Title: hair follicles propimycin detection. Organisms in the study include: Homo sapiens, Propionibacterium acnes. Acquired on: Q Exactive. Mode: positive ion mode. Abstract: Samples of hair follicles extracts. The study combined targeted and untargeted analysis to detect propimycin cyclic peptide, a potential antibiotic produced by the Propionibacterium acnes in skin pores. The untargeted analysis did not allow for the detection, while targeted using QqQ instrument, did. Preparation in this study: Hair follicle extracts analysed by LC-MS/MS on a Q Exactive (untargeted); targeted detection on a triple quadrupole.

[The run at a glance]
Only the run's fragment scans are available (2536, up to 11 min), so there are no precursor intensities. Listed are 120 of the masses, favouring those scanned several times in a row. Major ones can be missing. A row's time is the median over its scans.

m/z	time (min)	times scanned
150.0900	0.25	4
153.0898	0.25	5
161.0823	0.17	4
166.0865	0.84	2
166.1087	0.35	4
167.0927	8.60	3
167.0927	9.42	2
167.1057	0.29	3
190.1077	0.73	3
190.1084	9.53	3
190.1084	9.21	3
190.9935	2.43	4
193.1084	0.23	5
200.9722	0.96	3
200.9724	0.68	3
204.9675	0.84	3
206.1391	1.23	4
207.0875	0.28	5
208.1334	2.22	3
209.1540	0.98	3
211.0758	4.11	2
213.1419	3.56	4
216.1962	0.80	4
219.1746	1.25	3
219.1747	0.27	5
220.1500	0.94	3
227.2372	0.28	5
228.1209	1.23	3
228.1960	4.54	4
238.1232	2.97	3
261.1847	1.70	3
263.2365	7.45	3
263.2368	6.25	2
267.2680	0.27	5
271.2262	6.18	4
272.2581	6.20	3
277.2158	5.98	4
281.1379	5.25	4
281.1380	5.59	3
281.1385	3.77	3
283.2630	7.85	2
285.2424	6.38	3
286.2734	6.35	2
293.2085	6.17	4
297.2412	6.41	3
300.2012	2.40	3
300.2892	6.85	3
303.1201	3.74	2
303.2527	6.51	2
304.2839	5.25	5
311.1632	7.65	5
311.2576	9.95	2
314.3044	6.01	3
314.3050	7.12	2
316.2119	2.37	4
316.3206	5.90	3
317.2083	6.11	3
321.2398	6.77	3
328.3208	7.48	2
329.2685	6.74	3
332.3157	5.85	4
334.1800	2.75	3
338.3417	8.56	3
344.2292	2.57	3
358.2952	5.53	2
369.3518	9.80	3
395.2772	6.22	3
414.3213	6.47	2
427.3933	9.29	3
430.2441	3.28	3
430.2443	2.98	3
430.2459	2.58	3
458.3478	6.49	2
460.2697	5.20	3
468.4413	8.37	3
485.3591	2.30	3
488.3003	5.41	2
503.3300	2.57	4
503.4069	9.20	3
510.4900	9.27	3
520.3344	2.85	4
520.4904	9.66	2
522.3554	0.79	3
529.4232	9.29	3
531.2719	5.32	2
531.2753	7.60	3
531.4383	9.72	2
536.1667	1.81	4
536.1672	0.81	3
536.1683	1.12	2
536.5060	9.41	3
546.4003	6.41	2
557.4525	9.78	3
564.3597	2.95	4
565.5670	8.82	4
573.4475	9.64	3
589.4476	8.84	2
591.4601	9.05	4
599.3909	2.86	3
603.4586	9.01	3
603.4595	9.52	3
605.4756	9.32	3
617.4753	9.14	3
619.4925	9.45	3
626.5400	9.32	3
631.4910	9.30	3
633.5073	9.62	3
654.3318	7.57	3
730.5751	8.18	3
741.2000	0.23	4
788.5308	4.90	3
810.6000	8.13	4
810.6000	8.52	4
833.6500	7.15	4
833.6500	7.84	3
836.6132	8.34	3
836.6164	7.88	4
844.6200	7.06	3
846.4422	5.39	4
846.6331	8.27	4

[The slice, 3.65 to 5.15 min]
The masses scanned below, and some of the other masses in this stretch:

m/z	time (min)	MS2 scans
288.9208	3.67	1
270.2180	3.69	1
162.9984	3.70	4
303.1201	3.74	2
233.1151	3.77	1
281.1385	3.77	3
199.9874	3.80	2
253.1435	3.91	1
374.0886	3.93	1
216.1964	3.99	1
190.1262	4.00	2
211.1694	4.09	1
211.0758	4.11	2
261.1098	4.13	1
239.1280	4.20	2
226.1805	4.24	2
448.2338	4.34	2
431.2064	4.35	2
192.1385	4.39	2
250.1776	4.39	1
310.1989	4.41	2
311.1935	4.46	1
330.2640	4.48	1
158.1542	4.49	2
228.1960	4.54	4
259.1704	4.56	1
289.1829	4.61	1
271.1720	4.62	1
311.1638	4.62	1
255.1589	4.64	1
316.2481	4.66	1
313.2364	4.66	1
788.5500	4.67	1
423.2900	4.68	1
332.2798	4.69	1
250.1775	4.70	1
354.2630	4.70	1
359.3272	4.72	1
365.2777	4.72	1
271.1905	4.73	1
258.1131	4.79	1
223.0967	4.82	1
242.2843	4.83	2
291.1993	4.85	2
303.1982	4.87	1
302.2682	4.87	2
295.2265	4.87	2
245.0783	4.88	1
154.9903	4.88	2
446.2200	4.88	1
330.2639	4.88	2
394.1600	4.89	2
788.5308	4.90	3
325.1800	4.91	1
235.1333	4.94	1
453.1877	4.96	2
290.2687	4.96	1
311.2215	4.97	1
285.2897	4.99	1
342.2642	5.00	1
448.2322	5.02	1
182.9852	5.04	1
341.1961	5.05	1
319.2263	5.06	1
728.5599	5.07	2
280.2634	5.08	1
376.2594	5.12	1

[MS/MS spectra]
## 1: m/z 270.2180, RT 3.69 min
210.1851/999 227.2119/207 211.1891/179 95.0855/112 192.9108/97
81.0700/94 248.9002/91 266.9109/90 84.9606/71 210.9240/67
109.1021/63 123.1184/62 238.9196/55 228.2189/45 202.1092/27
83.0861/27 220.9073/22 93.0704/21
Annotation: Ion C14H28N3O2+, likely [M+H]+ of C14H27N3O2; structure open. (p = 0.86).
Peak assignments: 227.2119 = C13H27N2O+ loss of HNCO | 210.1851 = C13H24NO+ loss of CH4N2O | 109.1021 = C8H13+ loss of C6H15N3O2 | 95.0855 = C7H11+ loss of C7H17N3O2 | 81.0700 = C6H9+ loss of C8H19N3O2

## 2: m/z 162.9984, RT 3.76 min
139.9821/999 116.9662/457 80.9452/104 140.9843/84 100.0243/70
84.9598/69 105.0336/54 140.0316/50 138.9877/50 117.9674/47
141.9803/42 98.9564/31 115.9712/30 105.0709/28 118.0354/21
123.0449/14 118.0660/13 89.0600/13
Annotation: Likely inorganic or metal-containing ion. (p = 0.80)

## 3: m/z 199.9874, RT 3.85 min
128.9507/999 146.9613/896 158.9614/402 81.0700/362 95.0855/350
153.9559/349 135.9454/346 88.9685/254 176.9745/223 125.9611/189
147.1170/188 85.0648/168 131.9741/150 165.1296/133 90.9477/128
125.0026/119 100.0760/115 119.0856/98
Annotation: Likely inorganic or metal-containing ion. (p = 0.80)

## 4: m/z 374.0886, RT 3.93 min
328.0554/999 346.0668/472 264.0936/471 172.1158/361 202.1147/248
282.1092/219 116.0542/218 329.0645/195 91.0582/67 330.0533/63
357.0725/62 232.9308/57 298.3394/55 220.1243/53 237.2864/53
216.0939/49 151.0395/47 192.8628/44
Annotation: Tentative formulas, best first: C19H15ClF2N3O+, score 0.22.

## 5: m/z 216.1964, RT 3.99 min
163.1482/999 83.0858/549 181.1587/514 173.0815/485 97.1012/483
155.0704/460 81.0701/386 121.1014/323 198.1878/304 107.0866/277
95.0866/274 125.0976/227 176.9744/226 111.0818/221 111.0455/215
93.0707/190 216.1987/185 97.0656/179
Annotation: Ion C12H26NO2+, likely [M+NH4]+ of C12H22O2; structure open. (p = 0.90).
Structure candidates for C12H22O2 [M+NH4]+, most likely first: gamma-Dodecalactone, CCCCCCCCC1CCC(=O)O1 (6%) | 5-heptyl-3-methyloxolan-2-one, CCCCCCCC1CC(C)C(=O)O1 (5%) | 10-Methylundecan-4-olide, CC(C)CCCCCC1CCC(=O)O1 (3%) | not listed (86%)
Peak assignments: 181.1587 = C12H21O+ loss of H2O + NH3 | 163.1482 = C12H19+ loss of 2 H2O + NH3 | 107.0866 = C8H11+ | 97.1012 = C7H13+ loss of C5H13NO2 | 97.0656 = C6H9O+ | 95.0866 = C7H11+ | 93.0707 = C7H9+ | 83.0858 = C6H11+ loss of C6H15NO2 | 81.0701 = C6H9+

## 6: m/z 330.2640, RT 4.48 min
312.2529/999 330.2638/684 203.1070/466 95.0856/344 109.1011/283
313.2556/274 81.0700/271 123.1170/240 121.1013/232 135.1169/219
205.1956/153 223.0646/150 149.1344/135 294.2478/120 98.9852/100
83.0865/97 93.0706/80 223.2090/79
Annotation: Composition C18H36NO4+; not identified further. (p = 1.00).
Peak assignments: 330.2638 = C18H36NO4+ precursor | 312.2529 = C18H34NO3+ loss of H2O | 205.1956 = C15H25+ | 135.1169 = C10H15+ | 109.1011 = C8H13+ | 95.0856 = C7H11+ | 93.0706 = C7H9+ | 83.0865 = C6H11+ | 81.0700 = C6H9+

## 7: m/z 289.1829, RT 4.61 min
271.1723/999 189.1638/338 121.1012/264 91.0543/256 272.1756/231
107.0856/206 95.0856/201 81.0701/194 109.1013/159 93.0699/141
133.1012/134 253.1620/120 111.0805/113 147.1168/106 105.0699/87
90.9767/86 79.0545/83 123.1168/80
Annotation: Ion formula probably C15H29O3S+. (p = 0.80).
Structure candidates for C15H28O3S [M+H]+, most likely first: CCCCCCCCC1(O)CC2CCC(C1)S2(=O)=O (20%) | CCCCCCCC1(O)CC2CCCC(C1)S2(=O)=O (5%) | COCC(C)CC(O)C1CCOC2(CCSCC2)C1 (4%) | not listed (71%)
Peak assignments: 271.1723 = C15H27O2S+ loss of H2O | 253.1620 = C15H25OS+ loss of 2 H2O | 189.1638 = C14H21+ | 147.1168 = C11H15+ | 133.1012 = C10H13+ | 111.0805 = C7H11O+ loss of C8H18O2S | 109.1013 = C8H13+ loss of C7H16O3S | 107.0856 = C8H11+ | 105.0699 = C8H9+ | 95.0856 = C7H11+ loss of C8H18O3S | 93.0699 = C7H9+ | 91.0543 = C7H7+ | 81.0701 = C6H9+ | 79.0545 = C6H7+

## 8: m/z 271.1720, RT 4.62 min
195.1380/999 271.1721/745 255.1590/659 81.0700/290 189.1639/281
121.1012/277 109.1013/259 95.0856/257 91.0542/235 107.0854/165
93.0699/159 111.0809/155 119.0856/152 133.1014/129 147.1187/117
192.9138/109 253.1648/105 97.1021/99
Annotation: Ion formula probably C15H27O2S+. This ion alone may not settle the call. (p = 0.78).
Peak assignments: 271.1721 = C15H27O2S+ precursor | 195.1380 = C12H19O2+ loss of C3H8S | 189.1639 = C14H21+ | 133.1014 = C10H13+ | 119.0856 = C9H11+ | 111.0809 = C7H11O+ loss of C8H16OS | 109.1013 = C8H13+ loss of C7H14O2S | 107.0854 = C8H11+ loss of C7H16O2S | 97.1021 = C7H13+ loss of C8H14O2S | 95.0856 = C7H11+ loss of C8H16O2S | 93.0699 = C7H9+ loss of C8H18O2S | 91.0542 = C7H7+ | 81.0700 = C6H9+ loss of C9H18O2S

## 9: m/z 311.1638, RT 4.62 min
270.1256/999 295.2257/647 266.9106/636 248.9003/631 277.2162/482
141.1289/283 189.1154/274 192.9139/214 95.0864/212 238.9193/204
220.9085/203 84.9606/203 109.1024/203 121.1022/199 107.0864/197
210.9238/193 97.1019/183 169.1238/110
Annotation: Fragments with one fitting formula: 107.0864 C8H11+, 97.1019 C7H13+, 95.0864 C7H11+.

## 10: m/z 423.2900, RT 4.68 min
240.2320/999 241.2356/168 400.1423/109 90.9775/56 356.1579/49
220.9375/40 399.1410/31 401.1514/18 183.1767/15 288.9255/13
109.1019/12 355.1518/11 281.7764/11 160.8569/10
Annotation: Likely CCCCCCCCCCCC(=O)NCCC[N+](C)(C)CC(O)CS(=O)(=O)[O-] or a close isomer (C20H42N2O5S, [M+H]+). (p = 0.73).
Peak assignments: 240.2320 = C15H30NO+ loss of C5H13NO4S

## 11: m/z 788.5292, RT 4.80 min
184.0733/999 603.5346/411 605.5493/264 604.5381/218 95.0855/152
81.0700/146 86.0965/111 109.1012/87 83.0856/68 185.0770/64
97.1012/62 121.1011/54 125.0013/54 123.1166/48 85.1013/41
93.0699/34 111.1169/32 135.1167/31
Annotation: Fragments with one fitting formula: 109.1012 C8H13+, 97.1012 C7H13+, 95.0855 C7H11+, 86.0965 C5H12N+, 83.0856 C6H11+, 81.0700 C6H9+.

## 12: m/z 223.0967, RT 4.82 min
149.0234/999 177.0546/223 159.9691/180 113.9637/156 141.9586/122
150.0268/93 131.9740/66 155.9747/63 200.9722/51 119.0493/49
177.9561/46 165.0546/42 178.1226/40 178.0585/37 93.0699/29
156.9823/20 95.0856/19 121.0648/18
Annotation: Diethyl phthalate, CCOC(=O)c1ccccc1C(=O)OCC; C12H14O4, [M+H]+. No standard was run. (p = 0.94). Likely class: Benzene and substituted derivatives.
Structure candidates for C12H14O4 [M+H]+, most likely first: Diethyl phthalate, CCOC(=O)c1ccccc1C(=O)OCC (94%) | not listed (6%)
Peak assignments: 177.0546 = C10H9O3+ loss of C2H6O | 165.0546 = C9H9O3+ loss of C3H6O | 149.0234 = C8H5O3+ loss of C4H10O | 119.0493 = C8H7O+ loss of C4H8O3

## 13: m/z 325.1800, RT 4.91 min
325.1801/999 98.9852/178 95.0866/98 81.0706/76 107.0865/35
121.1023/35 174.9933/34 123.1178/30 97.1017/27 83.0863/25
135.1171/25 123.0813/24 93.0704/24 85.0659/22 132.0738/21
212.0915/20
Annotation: Fragments with one fitting formula: 135.1171 C10H15+, 123.0813 C8H11O+, 107.0865 C8H11+, 97.1017 C7H13+, 95.0866 C7H11+, 93.0704 C7H9+, 85.0659 C5H9O+, 83.0863 C6H11+, 81.0706 C6H9+.

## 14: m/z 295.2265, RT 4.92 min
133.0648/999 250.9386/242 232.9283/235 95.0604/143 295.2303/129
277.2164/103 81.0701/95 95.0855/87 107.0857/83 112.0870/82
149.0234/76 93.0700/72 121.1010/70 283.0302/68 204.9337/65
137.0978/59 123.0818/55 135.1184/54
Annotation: Ion formula probably C18H31O3+. (p = 0.78).
Peak assignments: 295.2303 = C18H31O3+ precursor | 277.2164 = C18H29O2+ loss of H2O | 133.0648 = C9H9O+ | 107.0857 = C8H11+ loss of C10H20O3 | 95.0855 = C7H11+ | 93.0700 = C7H9+ | 81.0701 = C6H9+

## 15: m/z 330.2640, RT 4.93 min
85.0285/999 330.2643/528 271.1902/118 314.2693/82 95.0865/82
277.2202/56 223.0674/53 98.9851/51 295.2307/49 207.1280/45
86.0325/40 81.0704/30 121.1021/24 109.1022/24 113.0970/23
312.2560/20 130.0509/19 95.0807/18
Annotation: Lipid: CAR 11:0 (C18H35NO4, [M+H]+).
Peak assignments: 330.2643 = C18H36NO4+ precursor | 271.1902 = C15H27O4+ loss of C3H9N | 95.0865 = C7H11+ | 85.0285 = C4H5O2+

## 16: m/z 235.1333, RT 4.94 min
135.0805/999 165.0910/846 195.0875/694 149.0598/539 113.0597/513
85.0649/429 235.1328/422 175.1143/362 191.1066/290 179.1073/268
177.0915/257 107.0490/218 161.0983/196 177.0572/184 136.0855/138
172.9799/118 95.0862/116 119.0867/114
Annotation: Ion C14H19O3+, likely [M+H]+ of C14H18O3; structure open. (p = 0.74).
Peak assignments: 235.1328 = C14H19O3+ precursor | 191.1066 = C12H15O2+ loss of C2H4O | 179.1073 = C11H15O2+ loss of C3H4O | 177.0915 = C11H13O2+ loss of C3H6O | 165.0910 = C10H13O2+ loss of C4H6O | 149.0598 = C9H9O2+ loss of C5H10O | 135.0805 = C9H11O+ loss of C5H8O2 | 113.0597 = C6H9O2+ loss of C8H10O | 107.0490 = C7H7O+ loss of C7H12O2 | 95.0862 = C7H11+ loss of C7H8O3 | 85.0649 = C5H9O+ loss of C9H10O2

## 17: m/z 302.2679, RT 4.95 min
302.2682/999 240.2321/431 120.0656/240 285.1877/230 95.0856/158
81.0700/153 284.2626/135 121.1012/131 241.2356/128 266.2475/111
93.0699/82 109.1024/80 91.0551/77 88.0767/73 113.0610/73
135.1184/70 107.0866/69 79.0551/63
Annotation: Ion formula probably C17H36NO3+. (p = 0.53).
Peak assignments: 302.2682 = C17H36NO3+ precursor | 266.2475 = C17H32NO+ loss of 2 H2O | 240.2321 = C15H30NO+ loss of C2H6O2 | 120.0656 = C4H10NO3+ loss of C13H26 | 107.0866 = C8H11+ | 95.0856 = C7H11+ | 93.0699 = C7H9+ | 91.0551 = C7H7+ | 88.0767 = C4H10NO+ | 81.0700 = C6H9+ | 79.0551 = C6H7+

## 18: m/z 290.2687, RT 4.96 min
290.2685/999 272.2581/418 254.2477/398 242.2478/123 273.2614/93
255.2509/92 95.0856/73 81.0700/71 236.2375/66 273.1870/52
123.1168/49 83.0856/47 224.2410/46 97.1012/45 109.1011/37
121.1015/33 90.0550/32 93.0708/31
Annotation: Ion C16H36NO3+, likely [M+H]+ of C16H35NO3; structure open. (p = 0.82).
Peak assignments: 290.2685 = C16H36NO3+ precursor | 272.2581 = C16H34NO2+ loss of H2O | 254.2477 = C16H32NO+ loss of 2 H2O | 242.2478 = C15H32NO+ loss of CH4O2 | 236.2375 = C16H30N+ loss of 3 H2O | 109.1011 = C8H13+ | 97.1012 = C7H13+ | 95.0856 = C7H11+ | 93.0708 = C7H9+ | 90.0550 = C3H8NO2+ | 83.0856 = C6H11+ | 81.0700 = C6H9+

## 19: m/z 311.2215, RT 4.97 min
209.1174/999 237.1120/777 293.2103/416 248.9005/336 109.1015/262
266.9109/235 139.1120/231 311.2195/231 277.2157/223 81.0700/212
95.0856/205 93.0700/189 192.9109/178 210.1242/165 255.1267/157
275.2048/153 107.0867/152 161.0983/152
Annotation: Composition C18H31O4+; not identified further.

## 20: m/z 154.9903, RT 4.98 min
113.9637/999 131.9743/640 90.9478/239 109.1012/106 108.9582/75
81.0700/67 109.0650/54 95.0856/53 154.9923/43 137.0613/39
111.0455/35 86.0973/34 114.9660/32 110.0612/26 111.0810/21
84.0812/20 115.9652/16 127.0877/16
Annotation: Likely iron adduct ion: FeC4H7N2O+. (p = 0.92)

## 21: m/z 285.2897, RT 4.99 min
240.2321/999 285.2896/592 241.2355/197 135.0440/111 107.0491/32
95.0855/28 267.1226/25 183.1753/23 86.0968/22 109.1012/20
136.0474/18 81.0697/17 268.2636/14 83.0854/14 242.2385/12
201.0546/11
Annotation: Likely N-[3-(Dimethylamino)propyl]dodecanamide, CCCCCCCCCCCC(=O)NCCCN(C)C or a close isomer (C17H36N2O, [M+H]+). (p = 0.89). Likely class: Fatty Acyls.
Peak assignments: 285.2896 = C17H37N2O+ precursor | 240.2321 = C15H30NO+ loss of C2H7N

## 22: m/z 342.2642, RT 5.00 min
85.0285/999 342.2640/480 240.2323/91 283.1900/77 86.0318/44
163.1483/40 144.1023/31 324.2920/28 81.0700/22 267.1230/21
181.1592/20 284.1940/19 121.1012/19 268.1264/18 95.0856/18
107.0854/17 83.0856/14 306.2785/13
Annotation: Level 3: CAR 12:1 | C19H35NO4 | [M+H]+.
Peak assignments: 342.2640 = C19H36NO4+ precursor | 283.1900 = C16H27O4+ loss of C3H9N | 240.2323 = C15H30NO+ loss of C4H6O3 | 85.0285 = C4H5O2+

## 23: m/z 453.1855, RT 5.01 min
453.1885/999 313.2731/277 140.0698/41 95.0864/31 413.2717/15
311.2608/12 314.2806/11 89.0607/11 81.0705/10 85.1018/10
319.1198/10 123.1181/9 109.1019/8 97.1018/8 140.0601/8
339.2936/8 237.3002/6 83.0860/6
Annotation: Ion formula probably C24H30NaO7+. This ion alone may not settle the call.

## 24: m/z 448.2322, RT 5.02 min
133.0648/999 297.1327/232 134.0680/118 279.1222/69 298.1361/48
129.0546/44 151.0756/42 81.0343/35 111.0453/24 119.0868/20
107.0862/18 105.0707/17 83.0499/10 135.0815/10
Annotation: Ion C24H34NO7+, likely [M+NH4]+ of C24H30O7; structure open. (p = 0.91). Likely class: Benzene and substituted derivatives.
Peak assignments: 297.1327 = C15H21O6+ loss of C9H13NO | 279.1222 = C15H19O5+ loss of C9H15NO2 | 151.0756 = C9H11O2+ | 133.0648 = C9H9O+ | 129.0546 = C6H9O3+

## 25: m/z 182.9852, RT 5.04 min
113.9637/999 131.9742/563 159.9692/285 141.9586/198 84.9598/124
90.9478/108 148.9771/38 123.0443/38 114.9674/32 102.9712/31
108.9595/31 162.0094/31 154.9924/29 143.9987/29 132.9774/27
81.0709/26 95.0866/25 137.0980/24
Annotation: Likely inorganic or metal-containing ion. (p = 0.80)

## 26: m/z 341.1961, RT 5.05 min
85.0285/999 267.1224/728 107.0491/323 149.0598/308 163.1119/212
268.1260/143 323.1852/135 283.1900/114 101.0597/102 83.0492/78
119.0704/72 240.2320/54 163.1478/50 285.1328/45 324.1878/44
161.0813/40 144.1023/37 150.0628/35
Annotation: Ion C18H29O6+, likely [M+H]+ of C18H28O6; structure open. (p = 0.94). Likely class: Benzene and substituted derivatives.
Structure candidates for C18H28O6 [M+H]+, most likely first: CC(C)(C)c1cc(CCC(=O)OCC(CO)(CO)CO)ccc1O (in silico) (22%) | not listed (78%)
Peak assignments: 323.1852 = C18H27O5+ loss of H2O | 285.1328 = C14H21O6+ loss of C4H8 | 283.1900 = C16H27O4+ loss of C2H2O2 | 267.1224 = C14H19O5+ loss of C4H10O | 163.1478 = C12H19+ loss of C6H10O6 | 163.1119 = C11H15O+ loss of C7H14O5 | 149.0598 = C9H9O2+ loss of C9H20O4 | 119.0704 = C5H11O3+ | 107.0491 = C7H7O+ | 101.0597 = C5H9O2+ | 85.0285 = C4H5O2+ | 83.0492 = C5H7O+

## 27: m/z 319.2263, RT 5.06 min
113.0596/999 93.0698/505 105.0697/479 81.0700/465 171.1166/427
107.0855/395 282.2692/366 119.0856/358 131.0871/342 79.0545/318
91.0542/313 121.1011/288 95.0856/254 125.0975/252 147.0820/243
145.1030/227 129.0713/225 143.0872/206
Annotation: Composition C20H31O3+; not identified further. (p = 1.00).
Peak assignments: 171.1166 = C13H15+ loss of C7H16O3 | 119.0856 = C9H11+ | 113.0596 = C6H9O2+ | 107.0855 = C8H11+ | 105.0697 = C8H9+ | 95.0856 = C7H11+ | 93.0698 = C7H9+ | 91.0542 = C7H7+ | 81.0700 = C6H9+ | 79.0545 = C6H7+

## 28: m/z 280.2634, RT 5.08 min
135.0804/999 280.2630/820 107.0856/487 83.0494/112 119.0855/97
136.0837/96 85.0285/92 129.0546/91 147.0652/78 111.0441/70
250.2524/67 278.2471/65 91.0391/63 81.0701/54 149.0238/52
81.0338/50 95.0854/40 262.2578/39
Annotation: Composition C18H34NO+; not identified further. (p = 0.92).
Peak assignments: 280.2630 = C18H34NO+ precursor | 250.2524 = C17H32N+ loss of CH2O | 135.0804 = C9H11O+ | 119.0855 = C9H11+ | 107.0856 = C8H11+ loss of C10H23NO | 83.0494 = C5H7O+ loss of C13H27N | 81.0701 = C6H9+ loss of C12H25NO | 81.0338 = C5H5O+ loss of C13H29N

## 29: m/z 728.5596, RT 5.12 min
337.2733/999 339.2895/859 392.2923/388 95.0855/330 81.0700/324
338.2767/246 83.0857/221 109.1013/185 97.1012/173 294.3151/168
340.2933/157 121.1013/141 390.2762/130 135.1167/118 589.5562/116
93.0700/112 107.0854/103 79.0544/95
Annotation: Ion C41H79NO7P+, likely [M+H]+ of C41H78NO7P; structure open. (p = 0.95).
Peak assignments: 589.5562 = C39H73O3+ loss of C2H6NO4P | 390.2762 = C20H41NO4P+ | 339.2895 = C21H39O3+ | 337.2733 = C21H37O3+ | 294.3151 = C20H40N+ | 135.1167 = C10H15+ | 109.1013 = C8H13+ | 107.0854 = C8H11+ | 97.1012 = C7H13+ | 95.0855 = C7H11+ | 93.0700 = C7H9+ | 83.0857 = C6H11+ | 81.0700 = C6H9+ | 79.0544 = C6H7+

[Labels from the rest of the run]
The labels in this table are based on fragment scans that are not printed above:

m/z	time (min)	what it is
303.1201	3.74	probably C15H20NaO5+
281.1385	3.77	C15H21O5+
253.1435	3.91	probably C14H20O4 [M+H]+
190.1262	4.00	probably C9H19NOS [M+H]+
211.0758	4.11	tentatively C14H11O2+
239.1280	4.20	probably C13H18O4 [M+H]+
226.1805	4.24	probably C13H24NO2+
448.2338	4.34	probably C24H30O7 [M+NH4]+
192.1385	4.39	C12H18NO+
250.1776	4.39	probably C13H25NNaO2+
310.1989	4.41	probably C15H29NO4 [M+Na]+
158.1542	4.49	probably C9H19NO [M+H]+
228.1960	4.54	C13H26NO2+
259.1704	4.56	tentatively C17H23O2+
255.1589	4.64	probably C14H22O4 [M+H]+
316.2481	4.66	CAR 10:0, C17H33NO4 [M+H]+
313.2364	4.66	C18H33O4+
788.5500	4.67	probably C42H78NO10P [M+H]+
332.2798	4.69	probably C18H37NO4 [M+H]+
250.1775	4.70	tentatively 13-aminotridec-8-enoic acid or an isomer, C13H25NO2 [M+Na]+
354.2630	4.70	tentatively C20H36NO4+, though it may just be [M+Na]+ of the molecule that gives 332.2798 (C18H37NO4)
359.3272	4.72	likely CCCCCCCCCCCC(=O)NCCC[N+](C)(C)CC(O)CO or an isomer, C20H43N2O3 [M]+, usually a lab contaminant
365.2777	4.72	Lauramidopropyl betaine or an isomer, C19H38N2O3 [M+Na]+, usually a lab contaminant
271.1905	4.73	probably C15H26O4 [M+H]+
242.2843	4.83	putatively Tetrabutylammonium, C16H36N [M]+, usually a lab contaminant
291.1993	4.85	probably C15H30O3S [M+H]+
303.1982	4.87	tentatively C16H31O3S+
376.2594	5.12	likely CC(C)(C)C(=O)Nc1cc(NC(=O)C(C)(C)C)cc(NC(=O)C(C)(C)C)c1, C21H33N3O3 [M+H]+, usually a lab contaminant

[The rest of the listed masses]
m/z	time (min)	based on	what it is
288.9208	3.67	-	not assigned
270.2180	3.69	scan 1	probably C14H27N3O2 [M+H]+
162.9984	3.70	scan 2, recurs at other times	probably an inorganic or metal-containing ion (perhaps background, or a peak's tail)
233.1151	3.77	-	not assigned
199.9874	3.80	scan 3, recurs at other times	probably an inorganic or metal-containing ion (perhaps background, or a peak's tail)
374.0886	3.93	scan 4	not assigned
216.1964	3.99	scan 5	probably C12H22O2 [M+NH4]+
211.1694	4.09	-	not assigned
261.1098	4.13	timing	probably [M+Na]+ of the molecule that gives 239.1280 (C13H18O4)
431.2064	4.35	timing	probably [M+H]+ of the molecule that gives 448.2338 (C24H30O7)
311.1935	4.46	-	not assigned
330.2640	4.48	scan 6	C18H36NO4+
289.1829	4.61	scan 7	tentatively C15H29O3S+
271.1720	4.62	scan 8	tentatively C15H27O2S+
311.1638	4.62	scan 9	not assigned
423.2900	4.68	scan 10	likely CCCCCCCCCCCC(=O)NCCC[N+](C)(C)CC(O)CS(=O)(=O)[O-] or an isomer, C20H42N2O5S [M+H]+, usually a lab contaminant
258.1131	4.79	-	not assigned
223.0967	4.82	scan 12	Diethyl phthalate, C12H14O4 [M+H]+, usually a lab contaminant
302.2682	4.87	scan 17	tentatively C17H36NO3+
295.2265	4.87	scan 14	tentatively C18H31O3+
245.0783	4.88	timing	probably [M+Na]+ of the molecule that gives 223.0967 (Diethyl phthalate), usually a lab contaminant
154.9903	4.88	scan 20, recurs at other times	probably an iron adduct ion (perhaps background, or a peak's tail)
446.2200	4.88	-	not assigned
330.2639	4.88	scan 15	CAR 11:0, C18H35NO4 [M+H]+
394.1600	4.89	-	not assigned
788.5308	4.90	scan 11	not assigned
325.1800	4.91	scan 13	not assigned
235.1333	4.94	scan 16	probably C14H18O3 [M+H]+
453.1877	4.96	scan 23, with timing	probably [M+Na]+ of the molecule that gives 448.2322 (C24H30O7)
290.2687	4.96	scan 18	probably C16H35NO3 [M+H]+
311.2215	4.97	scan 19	probably C18H31O4+
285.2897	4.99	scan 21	likely N-[3-(Dimethylamino)propyl]dodecanamide or an isomer, C17H36N2O [M+H]+, usually a lab contaminant
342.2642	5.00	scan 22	CAR 12:1, C19H35NO4 [M+H]+
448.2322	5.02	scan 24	probably C24H30O7 [M+NH4]+
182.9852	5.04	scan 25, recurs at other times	probably an inorganic or metal-containing ion (perhaps background, or a peak's tail)
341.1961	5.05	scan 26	probably C18H28O6 [M+H]+
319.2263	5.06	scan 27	C20H31O3+
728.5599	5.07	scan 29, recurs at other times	probably C41H78NO7P [M+H]+ (perhaps background, or a peak's tail)
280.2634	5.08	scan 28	C18H34NO+

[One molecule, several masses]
- At 4.20 min, 2 masses probably come from one molecule, C13H18O4: 239.1280 [M+H]+ and 261.1098 [M+Na]+.
- At 4.34 min, 2 masses probably come from one molecule, C24H30O7: 448.2338 [M+NH4]+ and 431.2064 [M+H]+.
- At 4.82 min, 2 masses probably come from one molecule, Diethyl phthalate (C12H14O4), usually a lab contaminant: 223.0967 [M+H]+ and 245.0783 [M+Na]+.
- At 5.02 min, 2 masses probably come from one molecule, C24H30O7: 448.2322 [M+NH4]+ and 453.1877 [M+Na]+.